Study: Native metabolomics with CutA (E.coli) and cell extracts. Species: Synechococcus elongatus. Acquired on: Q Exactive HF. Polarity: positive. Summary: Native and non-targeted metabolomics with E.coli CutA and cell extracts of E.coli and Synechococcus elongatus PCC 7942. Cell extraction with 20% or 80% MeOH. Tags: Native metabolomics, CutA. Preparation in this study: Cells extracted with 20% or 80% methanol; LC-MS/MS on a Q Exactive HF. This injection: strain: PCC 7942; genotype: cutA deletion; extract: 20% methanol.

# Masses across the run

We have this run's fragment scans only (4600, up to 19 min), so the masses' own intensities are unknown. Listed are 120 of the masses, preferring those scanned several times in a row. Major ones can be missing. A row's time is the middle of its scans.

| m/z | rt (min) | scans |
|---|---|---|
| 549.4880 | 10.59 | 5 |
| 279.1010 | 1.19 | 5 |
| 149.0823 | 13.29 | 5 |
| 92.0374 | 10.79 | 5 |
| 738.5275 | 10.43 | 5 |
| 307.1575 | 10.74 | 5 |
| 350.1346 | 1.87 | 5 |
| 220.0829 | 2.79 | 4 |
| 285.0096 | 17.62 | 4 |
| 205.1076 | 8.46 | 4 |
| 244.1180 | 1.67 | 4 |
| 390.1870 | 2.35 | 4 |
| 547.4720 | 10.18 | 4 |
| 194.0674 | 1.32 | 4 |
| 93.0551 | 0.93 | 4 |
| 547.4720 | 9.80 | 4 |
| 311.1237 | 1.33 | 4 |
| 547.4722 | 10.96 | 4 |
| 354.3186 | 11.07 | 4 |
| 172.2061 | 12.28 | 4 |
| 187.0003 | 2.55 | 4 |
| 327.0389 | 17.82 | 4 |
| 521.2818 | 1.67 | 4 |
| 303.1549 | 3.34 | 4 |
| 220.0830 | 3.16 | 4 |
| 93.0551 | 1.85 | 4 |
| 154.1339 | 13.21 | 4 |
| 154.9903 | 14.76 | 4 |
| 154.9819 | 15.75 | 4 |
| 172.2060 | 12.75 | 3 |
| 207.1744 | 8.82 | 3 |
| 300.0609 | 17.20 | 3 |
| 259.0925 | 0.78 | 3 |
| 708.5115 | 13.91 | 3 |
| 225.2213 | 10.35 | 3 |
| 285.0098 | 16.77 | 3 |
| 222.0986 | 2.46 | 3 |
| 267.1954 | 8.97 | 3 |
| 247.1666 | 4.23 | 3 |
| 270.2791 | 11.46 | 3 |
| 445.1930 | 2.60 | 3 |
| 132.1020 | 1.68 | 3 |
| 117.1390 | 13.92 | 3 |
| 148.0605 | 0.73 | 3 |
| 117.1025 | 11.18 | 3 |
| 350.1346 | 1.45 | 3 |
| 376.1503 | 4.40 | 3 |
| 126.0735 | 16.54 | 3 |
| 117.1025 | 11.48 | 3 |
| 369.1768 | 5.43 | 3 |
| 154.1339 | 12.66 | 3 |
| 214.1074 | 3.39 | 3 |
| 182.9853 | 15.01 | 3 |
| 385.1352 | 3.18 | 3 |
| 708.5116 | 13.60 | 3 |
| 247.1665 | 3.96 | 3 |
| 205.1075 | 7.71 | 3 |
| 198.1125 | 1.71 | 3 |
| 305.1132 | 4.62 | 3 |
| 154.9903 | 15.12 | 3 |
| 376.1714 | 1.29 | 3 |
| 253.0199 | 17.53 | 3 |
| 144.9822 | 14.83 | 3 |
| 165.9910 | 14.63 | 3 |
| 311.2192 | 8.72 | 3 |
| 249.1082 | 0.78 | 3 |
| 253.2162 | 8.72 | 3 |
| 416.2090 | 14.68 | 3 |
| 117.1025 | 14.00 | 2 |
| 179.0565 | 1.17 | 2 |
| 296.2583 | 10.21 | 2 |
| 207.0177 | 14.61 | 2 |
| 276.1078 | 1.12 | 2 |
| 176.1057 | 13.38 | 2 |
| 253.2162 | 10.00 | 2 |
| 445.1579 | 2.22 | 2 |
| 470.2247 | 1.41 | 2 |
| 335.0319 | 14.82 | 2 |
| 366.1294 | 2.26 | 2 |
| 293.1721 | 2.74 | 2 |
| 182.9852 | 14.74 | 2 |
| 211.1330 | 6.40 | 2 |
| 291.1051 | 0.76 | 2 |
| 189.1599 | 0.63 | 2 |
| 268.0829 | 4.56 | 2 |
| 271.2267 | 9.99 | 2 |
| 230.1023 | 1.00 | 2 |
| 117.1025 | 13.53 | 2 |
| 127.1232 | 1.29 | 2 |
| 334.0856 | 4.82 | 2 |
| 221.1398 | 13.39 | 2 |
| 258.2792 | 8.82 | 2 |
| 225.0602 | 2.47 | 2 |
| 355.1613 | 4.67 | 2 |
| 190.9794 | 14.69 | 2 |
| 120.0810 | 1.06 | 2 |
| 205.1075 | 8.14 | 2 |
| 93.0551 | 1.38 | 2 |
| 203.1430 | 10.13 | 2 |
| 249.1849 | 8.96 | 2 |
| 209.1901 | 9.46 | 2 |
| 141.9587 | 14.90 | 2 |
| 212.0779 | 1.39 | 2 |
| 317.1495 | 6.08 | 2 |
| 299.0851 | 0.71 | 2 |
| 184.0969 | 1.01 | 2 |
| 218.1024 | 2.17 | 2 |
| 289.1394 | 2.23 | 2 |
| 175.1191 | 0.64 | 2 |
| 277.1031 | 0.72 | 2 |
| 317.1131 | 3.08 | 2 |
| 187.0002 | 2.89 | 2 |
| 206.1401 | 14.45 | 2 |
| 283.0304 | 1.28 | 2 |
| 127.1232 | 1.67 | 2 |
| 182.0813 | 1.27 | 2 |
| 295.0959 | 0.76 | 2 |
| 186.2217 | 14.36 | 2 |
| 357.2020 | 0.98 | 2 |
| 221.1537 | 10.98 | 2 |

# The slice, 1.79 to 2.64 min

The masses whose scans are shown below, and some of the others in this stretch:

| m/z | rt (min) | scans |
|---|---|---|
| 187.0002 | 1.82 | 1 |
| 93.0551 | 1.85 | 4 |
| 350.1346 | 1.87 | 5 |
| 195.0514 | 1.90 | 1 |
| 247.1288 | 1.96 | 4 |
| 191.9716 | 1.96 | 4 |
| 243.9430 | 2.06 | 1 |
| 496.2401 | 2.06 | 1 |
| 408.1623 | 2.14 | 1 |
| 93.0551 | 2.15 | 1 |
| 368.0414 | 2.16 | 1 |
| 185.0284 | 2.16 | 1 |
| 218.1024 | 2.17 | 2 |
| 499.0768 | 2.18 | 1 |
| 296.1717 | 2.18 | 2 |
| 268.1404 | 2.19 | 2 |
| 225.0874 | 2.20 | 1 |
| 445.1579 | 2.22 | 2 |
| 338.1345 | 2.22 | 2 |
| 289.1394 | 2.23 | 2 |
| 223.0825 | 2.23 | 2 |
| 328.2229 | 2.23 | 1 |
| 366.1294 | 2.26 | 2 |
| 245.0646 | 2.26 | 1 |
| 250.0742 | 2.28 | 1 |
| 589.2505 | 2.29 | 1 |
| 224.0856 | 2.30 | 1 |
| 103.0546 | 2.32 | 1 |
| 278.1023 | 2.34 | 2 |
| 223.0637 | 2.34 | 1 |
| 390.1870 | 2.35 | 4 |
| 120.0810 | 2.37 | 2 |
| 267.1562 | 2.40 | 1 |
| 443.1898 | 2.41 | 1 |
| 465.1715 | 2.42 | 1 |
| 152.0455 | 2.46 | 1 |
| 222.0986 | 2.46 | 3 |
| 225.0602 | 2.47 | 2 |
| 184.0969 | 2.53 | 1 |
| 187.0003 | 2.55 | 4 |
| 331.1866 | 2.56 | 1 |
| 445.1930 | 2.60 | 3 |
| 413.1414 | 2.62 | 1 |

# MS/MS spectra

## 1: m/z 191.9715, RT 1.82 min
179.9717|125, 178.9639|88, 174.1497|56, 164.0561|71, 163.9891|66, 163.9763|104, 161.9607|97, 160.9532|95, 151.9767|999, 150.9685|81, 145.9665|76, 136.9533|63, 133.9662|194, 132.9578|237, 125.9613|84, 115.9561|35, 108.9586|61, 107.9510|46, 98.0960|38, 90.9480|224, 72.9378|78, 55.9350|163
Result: Reads as inorganic or metal-containing ion.

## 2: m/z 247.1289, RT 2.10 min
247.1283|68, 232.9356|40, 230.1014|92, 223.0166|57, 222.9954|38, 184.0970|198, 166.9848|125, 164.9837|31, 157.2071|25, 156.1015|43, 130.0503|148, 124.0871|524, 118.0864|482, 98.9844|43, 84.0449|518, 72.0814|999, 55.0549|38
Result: Ion C10H19N2O5+, likely [M+H]+ of C10H18N2O5; structure open.
Peak formulas, by exact mass:
m/z 72.0814 C4H10N+
m/z 84.0449 C4H6NO+
m/z 118.0864 C5H12NO2+
m/z 130.0503 C5H8NO3+
m/z 156.1015 C8H14NO2+
m/z 184.0970 C9H14NO3+
m/z 247.1283 precursor
Ranked candidates for C10H18N2O5 [M+H]+:
gamma-glutamylvaline, CC(C)C(NC(=O)CCC(N)C(=O)O)C(=O)O: 0.28
2-amino-5-[[(1S)-1-carboxybutyl]amino]-5-oxopentanoic acid, CCCC(NC(=O)CCC(N)C(=O)O)C(=O)O: 0.08
H-glu-val-oh, CC(C)C(NC(=O)C(N)CCC(=O)O)C(=O)O: 0.04
not listed: 0.60

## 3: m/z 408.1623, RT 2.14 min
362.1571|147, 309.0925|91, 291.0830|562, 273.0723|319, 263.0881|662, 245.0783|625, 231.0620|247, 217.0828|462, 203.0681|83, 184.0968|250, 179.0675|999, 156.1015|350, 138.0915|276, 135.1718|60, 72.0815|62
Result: Neutral losses: CH2O2 to 362.1571. Small ions: 138.0915 C8H12NO+. Candidate ion formulas, none certain: C16H30N3O5S2+ 0.44.

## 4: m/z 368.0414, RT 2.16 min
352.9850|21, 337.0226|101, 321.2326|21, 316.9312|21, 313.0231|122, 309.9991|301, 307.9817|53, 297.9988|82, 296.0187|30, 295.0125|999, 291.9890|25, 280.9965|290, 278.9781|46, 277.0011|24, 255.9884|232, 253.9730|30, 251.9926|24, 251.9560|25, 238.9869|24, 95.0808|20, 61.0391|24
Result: Candidate ion formulas, none certain: C19H14NO3S2+ 0.16.

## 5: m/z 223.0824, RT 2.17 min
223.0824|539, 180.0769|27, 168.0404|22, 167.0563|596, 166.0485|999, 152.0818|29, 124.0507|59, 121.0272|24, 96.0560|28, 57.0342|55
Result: The ion is C9H11N4O3+.
Peak formulas, by exact mass:
m/z 57.0342 C3H5O+
m/z 124.0507 C5H6N3O+
m/z 166.0485 C6H6N4O2+•
m/z 167.0563 C6H7N4O2+
m/z 223.0824 precursor

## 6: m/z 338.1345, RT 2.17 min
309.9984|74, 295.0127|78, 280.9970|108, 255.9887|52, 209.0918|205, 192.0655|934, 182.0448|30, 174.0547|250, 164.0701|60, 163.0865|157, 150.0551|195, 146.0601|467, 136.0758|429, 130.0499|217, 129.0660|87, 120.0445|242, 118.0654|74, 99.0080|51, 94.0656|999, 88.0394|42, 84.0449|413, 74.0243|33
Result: Ion C15H20N3O6+, likely [M+H]+ of C15H19N3O6; structure open.
Peak formulas, by exact mass:
m/z 84.0449 C4H6NO+
m/z 88.0394 C3H6NO2+
m/z 94.0656 C6H8N+
m/z 99.0080 C4H3O3+
m/z 118.0654 C8H8N+
m/z 120.0445 C7H6NO+
m/z 129.0660 C5H9N2O2+
m/z 130.0499 C5H8NO3+
m/z 136.0758 C8H10NO+
m/z 146.0601 C9H8NO+
m/z 150.0551 C8H8NO2+
m/z 163.0865 C9H11N2O+
m/z 164.0701 C9H10NO2+
m/z 174.0547 C10H8NO2+
m/z 192.0655 C10H10NO3+
m/z 209.0918 C10H13N2O3+
Ranked candidates for C15H19N3O6 [M+H]+:
Nc1ccccc1C(=O)CC(NC(=O)CCC(N)C(=O)O)C(=O)O (in silico): 0.20
not listed: 0.80

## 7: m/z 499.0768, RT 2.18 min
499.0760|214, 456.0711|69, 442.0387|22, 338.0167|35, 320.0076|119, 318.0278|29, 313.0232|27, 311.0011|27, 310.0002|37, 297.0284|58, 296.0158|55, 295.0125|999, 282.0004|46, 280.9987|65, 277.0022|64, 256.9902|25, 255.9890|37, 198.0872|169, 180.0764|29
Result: C16H13F2N8O9+ fits the precursor's mass; [M+H]+ of C16H12F2N8O9. Structure not assigned.
Peak formulas, by exact mass:
m/z 277.0022 C7H3F2N4O6+
m/z 295.0125 C7H5F2N4O7+
m/z 456.0711 C15H12F2N7O8+
m/z 499.0760 precursor

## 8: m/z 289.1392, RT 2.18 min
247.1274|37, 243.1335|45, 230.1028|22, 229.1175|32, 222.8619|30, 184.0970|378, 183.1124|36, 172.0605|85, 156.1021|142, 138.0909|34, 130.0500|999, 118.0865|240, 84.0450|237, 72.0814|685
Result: Ion C12H21N2O6+, likely [M+H]+ of C12H20N2O6; structure open.
Peak formulas, by exact mass:
m/z 72.0814 C4H10N+
m/z 84.0450 C4H6NO+
m/z 118.0865 C5H12NO2+
m/z 130.0500 C5H8NO3+
m/z 156.1021 C8H14NO2+
m/z 172.0605 C7H10NO4+
m/z 184.0970 C9H14NO3+
m/z 243.1335 C11H19N2O4+
Ranked candidates for C12H20N2O6 [M+H]+:
CC(=O)NC(CCC(=O)NC(C(=O)O)C(C)C)C(=O)O (in silico): 0.22
not listed: 0.78

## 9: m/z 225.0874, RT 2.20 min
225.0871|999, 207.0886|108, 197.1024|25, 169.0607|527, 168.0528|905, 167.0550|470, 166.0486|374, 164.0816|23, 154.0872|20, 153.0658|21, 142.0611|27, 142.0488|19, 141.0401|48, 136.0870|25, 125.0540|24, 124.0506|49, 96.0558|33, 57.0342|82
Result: Small ions: 169.0607 C7H9N2O3+.

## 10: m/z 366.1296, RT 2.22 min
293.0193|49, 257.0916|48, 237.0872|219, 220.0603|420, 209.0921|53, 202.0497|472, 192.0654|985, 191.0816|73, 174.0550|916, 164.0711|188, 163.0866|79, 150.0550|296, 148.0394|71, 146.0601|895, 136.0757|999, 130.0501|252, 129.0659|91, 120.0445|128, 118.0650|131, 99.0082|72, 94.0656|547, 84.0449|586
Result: Ion C16H20N3O7+, likely [M+H]+ of C16H19N3O7; structure open. Likely class: Carboxylic acids and derivatives.
Peak formulas, by exact mass:
m/z 84.0449 C4H6NO+
m/z 94.0656 C6H8N+
m/z 99.0082 C4H3O3+
m/z 118.0650 C8H8N+
m/z 120.0445 C7H6NO+
m/z 129.0659 C5H9N2O2+
m/z 130.0501 C5H8NO3+
m/z 136.0757 C8H10NO+
m/z 146.0601 C9H8NO+
m/z 148.0394 C8H6NO2+
m/z 150.0550 C8H8NO2+
m/z 163.0866 C9H11N2O+
m/z 164.0711 C9H10NO2+
m/z 174.0550 C10H8NO2+
m/z 191.0816 C10H11N2O2+
m/z 192.0654 C10H10NO3+
m/z 202.0497 C11H8NO3+
m/z 209.0921 C10H13N2O3+
m/z 220.0603 C11H10NO4+
m/z 237.0872 C11H13N2O4+
m/z 257.0916 C14H13N2O3+
Ranked candidates for C16H19N3O7 [M+H]+:
NC(CCC(=O)NC(CC(=O)c1ccccc1NC=O)C(=O)O)C(=O)O (in silico): 0.15
not listed: 0.85

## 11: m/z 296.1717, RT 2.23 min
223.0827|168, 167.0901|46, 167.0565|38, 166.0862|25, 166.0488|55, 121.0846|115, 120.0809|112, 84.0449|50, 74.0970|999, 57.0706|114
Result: Small ions: 120.0809 C8H10N+, 74.0970 C4H12N+.

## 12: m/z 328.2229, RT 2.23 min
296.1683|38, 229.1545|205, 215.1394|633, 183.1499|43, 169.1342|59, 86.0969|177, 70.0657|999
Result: Ion C16H30N3O4+, likely [M+H]+ of C16H29N3O4; structure open.
Peak formulas, by exact mass:
m/z 70.0657 C4H8N+
m/z 86.0969 C5H12N+
m/z 169.1342 C9H17N2O+
m/z 183.1499 C10H19N2O+
m/z 215.1394 C10H19N2O3+
m/z 229.1545 C11H21N2O3+
Ranked candidates for C16H29N3O4 [M+H]+:
Ile-Pro-Val, CCC(C)C(N)C(=O)N1CCCC1C(=O)NC(C(=O)O)C(C)C: 0.13
not listed: 0.87

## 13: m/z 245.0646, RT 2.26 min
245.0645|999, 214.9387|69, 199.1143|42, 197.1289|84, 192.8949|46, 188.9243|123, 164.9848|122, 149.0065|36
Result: The ion is C9H10N4NaO3+. This ion alone may not settle the call.

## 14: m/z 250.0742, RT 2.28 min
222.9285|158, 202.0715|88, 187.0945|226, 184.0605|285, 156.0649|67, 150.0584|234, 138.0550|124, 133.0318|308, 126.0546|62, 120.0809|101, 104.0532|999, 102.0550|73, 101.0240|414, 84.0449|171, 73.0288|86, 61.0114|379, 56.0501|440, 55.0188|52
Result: Ion C9H16NO5S+, likely [M+H]+ of C9H15NO5S; structure open.
Peak formulas, by exact mass:
m/z 55.0188 C3H3O+
m/z 56.0501 C3H6N+
m/z 61.0114 C2H5S+
m/z 73.0288 C3H5O2+
m/z 84.0449 C4H6NO+
m/z 101.0240 C4H5O3+
m/z 102.0550 C4H8NO2+
m/z 104.0532 C4H10NS+
m/z 120.0809 C8H10N+
m/z 126.0546 C6H8NO2+
m/z 133.0318 C5H9O2S+
m/z 138.0550 C7H8NO2+
m/z 150.0584 C5H12NO2S+
m/z 156.0649 C7H10NO3+
m/z 184.0605 C8H10NO4+
m/z 202.0715 C8H12NO5+
Ranked candidates for C9H15NO5S [M+H]+:
N-succinyl methionine, CSCCC(NC(=O)CCC(=O)O)C(=O)O: 0.58
not listed: 0.42

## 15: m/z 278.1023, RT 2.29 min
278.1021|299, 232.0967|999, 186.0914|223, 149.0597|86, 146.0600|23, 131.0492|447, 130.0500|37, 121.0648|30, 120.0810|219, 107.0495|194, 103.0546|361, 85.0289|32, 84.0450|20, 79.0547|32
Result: Ion C14H16NO5+, likely [M+H]+ of C14H15NO5; structure open.
Peak formulas, by exact mass:
m/z 103.0546 C8H7+
m/z 107.0495 C7H7O+
m/z 120.0810 C8H10N+
m/z 131.0492 C9H7O+
m/z 149.0597 C9H9O2+
m/z 186.0914 C12H12NO+
m/z 232.0967 C13H14NO3+
m/z 278.1021 precursor
Ranked candidates:
O=C(O)C1CCC(=O)N1C(Cc1ccccc1)C(=O)O as [M+H]+ (in silico): 0.17
2-[[(1R)-1-carboxy-2-phenylethyl]amino]pentanedioic acid, O=C(O)CCC(NC(Cc1ccccc1)C(=O)O)C(=O)O as [M+H-H2O]+: 0.07
O=C(O)C1CC(=O)N(C(Cc2ccccc2)C(=O)O)C1 as [M+H]+: 0.05
CC(=CC(=O)O)C(=O)NC(Cc1ccccc1)C(=O)O as [M+H]+: 0.04
not listed: 0.67

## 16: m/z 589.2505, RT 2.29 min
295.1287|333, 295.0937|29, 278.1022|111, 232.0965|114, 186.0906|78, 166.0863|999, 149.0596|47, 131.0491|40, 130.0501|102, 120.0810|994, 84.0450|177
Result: The ion is C28H37N4O10+.
Peak formulas, by exact mass:
m/z 84.0450 C4H6NO+
m/z 120.0810 C8H10N+
m/z 130.0501 C5H8NO3+
m/z 131.0491 C9H7O+
m/z 149.0596 C9H9O2+
m/z 166.0863 C9H12NO2+
m/z 232.0965 C13H14NO3+
m/z 278.1022 C14H16NO5+
m/z 295.1287 C14H19N2O5+

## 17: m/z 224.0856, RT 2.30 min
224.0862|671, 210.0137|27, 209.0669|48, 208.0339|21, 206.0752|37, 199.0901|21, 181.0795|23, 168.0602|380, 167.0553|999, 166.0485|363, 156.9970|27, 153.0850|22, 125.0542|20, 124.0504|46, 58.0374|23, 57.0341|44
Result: Best ion formula, uncertain: C9H11N4O3+. The selected precursor is its M+1 isotope peak.

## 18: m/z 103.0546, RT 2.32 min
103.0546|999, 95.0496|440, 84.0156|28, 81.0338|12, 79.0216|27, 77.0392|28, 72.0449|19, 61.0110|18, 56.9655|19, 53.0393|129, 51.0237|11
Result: Best ion formula, uncertain: C8H7+. This spectrum alone may not be enough to confirm it.

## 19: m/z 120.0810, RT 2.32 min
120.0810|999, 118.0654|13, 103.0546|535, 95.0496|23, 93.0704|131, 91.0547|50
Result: The ion is C8H10N+. May be an in-source fragment.
Peak formulas, by exact mass:
m/z 91.0547 C7H7+
m/z 93.0704 C7H9+
m/z 103.0546 C8H7+
m/z 120.0810 precursor

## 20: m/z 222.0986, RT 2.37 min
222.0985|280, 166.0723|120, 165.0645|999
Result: Ion C9H12N5O2+, likely [M+H]+ of C9H11N5O2; structure open.
Peak formulas, by exact mass:
m/z 165.0645 C6H7N5O+•
m/z 166.0723 C6H8N5O+
m/z 222.0985 precursor
Ranked candidates:
Isosepiapterin, CCC(=O)C1=Nc2c([nH]c(N)nc2=O)NC1 as [M+H]+: 0.41
Dihydrobiopterin, CC(O)C(O)C1=Nc2c([nH]c(N)nc2=O)NC1 as [M+H-H2O]+: 0.03
not listed: 0.56

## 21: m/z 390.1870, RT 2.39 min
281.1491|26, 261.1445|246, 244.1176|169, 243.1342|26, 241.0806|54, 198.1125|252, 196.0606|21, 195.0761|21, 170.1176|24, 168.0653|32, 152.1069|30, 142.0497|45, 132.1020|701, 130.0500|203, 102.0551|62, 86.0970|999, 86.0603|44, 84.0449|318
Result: Ion C16H28N3O8+, likely [M+H]+ of C16H27N3O8; structure open.
Peak formulas, by exact mass:
m/z 84.0449 C4H6NO+
m/z 86.0603 C4H8NO+
m/z 86.0970 C5H12N+
m/z 102.0551 C4H8NO2+
m/z 130.0500 C5H8NO3+
m/z 132.1020 C6H14NO2+
m/z 142.0497 C6H8NO3+
m/z 198.1125 C10H16NO3+
m/z 244.1176 C11H18NO5+
m/z 261.1445 C11H21N2O5+
Ranked candidates for C16H27N3O8 [M+H]+:
CC(C)CC(NC(=O)CCC(NC(=O)CCC(N)C(=O)O)C(=O)O)C(=O)O (in silico): 0.19
not listed: 0.81

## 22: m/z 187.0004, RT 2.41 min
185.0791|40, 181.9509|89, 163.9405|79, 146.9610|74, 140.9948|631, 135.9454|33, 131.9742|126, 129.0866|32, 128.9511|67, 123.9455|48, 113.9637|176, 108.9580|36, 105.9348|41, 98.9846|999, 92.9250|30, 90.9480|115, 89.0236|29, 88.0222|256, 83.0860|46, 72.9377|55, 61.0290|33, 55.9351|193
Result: [M+H]+ of C3H7O7P, probably 3-phosphoglyceric acid, O=C(O)C(O)COP(=O)(O)O.
Peak formulas, by exact mass:
m/z 98.9846 H4O4P+
m/z 140.9948 C2H6O5P+
Ranked candidates for C3H7O7P [M+H]+:
3-phosphoglyceric acid, O=C(O)C(O)COP(=O)(O)O: 0.74
2-phosphoglyceric acid, O=C(O)C(CO)OP(=O)(O)O: 0.07
not listed: 0.19

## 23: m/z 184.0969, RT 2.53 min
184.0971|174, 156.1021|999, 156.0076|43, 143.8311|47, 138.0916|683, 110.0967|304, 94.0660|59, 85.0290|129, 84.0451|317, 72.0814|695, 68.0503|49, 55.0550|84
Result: The ion is C9H14NO3+.
Peak formulas, by exact mass:
m/z 55.0550 C4H7+
m/z 68.0503 C4H6N+
m/z 72.0814 C4H10N+
m/z 84.0451 C4H6NO+
m/z 85.0290 C4H5O2+
m/z 94.0660 C6H8N+
m/z 110.0967 C7H12N+
m/z 138.0916 C8H12NO+
m/z 156.1021 C8H14NO2+
m/z 184.0971 precursor

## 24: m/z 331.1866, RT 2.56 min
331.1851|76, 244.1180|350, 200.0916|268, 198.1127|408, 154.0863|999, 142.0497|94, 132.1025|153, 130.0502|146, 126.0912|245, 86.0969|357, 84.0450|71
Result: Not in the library, but it fragments like gamma-Glutamylleucine (CC(C)CC(NC(=O)CCC(N)C(=O)O)C(=O)O) offset by +70.0419 = +C4H6O. Likely C15H26N2O6, observed as [M+H]+. The formula is firmer than the structure.
Peak formulas, by exact mass:
m/z 84.0450 C4H6NO+
m/z 86.0969 C5H12N+
m/z 126.0912 C7H12NO+
m/z 130.0502 C5H8NO3+
m/z 132.1025 C6H14NO2+
m/z 142.0497 C6H8NO3+
m/z 154.0863 C8H12NO2+
m/z 198.1127 C10H16NO3+
m/z 200.0916 C9H14NO4+
m/z 244.1180 C11H18NO5+
m/z 331.1851 precursor

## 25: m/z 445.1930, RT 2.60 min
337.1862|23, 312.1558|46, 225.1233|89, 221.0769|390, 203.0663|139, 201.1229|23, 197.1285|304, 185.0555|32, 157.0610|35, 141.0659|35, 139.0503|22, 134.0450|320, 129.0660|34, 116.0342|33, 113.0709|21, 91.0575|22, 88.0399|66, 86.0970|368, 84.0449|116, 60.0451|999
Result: Ion C18H29N4O9+, likely [M+H]+ of C18H28N4O9; structure open.
Peak formulas, by exact mass:
m/z 60.0451 C2H6NO+
m/z 84.0449 C4H6NO+
m/z 86.0970 C5H12N+
m/z 88.0399 C3H6NO2+
m/z 134.0450 C4H8NO4+
m/z 197.1285 C10H17N2O2+
m/z 203.0663 C7H11N2O5+
m/z 221.0769 C7H13N2O6+
m/z 225.1233 C11H17N2O3+
m/z 312.1558 C14H22N3O5+
Ranked candidates for C18H28N4O9 [M+H]+:
CC(C)CC(NC(=O)C1CCC(=O)N1)C(=O)NC(CO)C(=O)NC(CC(=O)O)C(=O)O (in silico): 0.17
CCC(C)C(NC(=O)C1CCC(=O)N1)C(=O)NC(CO)C(=O)NC(CC(=O)O)C(=O)O (in silico): 0.03
not listed: 0.80

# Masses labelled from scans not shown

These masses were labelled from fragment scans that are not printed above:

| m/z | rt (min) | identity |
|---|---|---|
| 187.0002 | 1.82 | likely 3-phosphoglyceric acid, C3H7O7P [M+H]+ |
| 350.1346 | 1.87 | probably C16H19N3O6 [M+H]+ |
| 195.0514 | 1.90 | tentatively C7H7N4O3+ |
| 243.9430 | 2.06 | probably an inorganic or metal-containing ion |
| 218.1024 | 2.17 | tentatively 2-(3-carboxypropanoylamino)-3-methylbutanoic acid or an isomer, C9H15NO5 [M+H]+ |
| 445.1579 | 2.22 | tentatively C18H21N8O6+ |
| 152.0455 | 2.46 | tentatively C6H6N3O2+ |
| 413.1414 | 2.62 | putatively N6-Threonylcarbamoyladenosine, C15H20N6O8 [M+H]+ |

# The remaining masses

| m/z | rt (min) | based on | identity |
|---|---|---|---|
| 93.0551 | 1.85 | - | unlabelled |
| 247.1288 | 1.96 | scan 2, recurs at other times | probably C10H18N2O5 [M+H]+ (perhaps background, or a peak's tail) |
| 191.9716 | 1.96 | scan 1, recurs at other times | probably an inorganic or metal-containing ion (perhaps background, or a peak's tail) |
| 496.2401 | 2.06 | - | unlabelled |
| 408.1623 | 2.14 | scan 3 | unlabelled |
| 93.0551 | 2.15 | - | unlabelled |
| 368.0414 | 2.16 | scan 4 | unlabelled |
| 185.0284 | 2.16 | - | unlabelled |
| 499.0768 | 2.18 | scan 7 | probably C16H12F2N8O9 [M+H]+ |
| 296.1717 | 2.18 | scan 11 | unlabelled |
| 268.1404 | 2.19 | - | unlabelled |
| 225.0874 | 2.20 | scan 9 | unlabelled |
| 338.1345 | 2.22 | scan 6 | probably C15H19N3O6 [M+H]+ |
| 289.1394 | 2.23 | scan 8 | probably C12H20N2O6 [M+H]+ |
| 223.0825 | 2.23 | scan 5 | C9H11N4O3+ |
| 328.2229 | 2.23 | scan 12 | probably C16H29N3O4 [M+H]+ |
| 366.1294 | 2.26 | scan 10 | probably C16H19N3O7 [M+H]+ |
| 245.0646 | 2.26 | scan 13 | probably C9H10N4NaO3+ |
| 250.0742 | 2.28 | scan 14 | probably C9H15NO5S [M+H]+ |
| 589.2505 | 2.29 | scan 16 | C28H37N4O10+ |
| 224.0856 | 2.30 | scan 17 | perhaps an isotope peak of C9H11N4O3+ |
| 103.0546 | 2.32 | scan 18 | tentatively C8H7+ |
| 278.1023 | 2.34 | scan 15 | probably C14H15NO5 [M+H]+ |
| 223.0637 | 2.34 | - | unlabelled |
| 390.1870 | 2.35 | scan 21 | probably C16H27N3O8 [M+H]+ |
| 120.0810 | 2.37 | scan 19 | C8H10N+ |
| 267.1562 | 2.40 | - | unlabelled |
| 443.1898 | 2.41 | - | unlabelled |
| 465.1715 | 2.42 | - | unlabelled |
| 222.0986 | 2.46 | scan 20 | probably C9H11N5O2 [M+H]+ |
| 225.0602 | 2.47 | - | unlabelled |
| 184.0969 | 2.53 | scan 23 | C9H14NO3+ |
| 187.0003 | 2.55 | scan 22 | likely 3-phosphoglyceric acid, C3H7O7P [M+H]+ |
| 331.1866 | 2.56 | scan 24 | probably C15H26N2O6 [M+H]+ |
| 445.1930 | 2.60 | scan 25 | probably C18H28N4O9 [M+H]+ |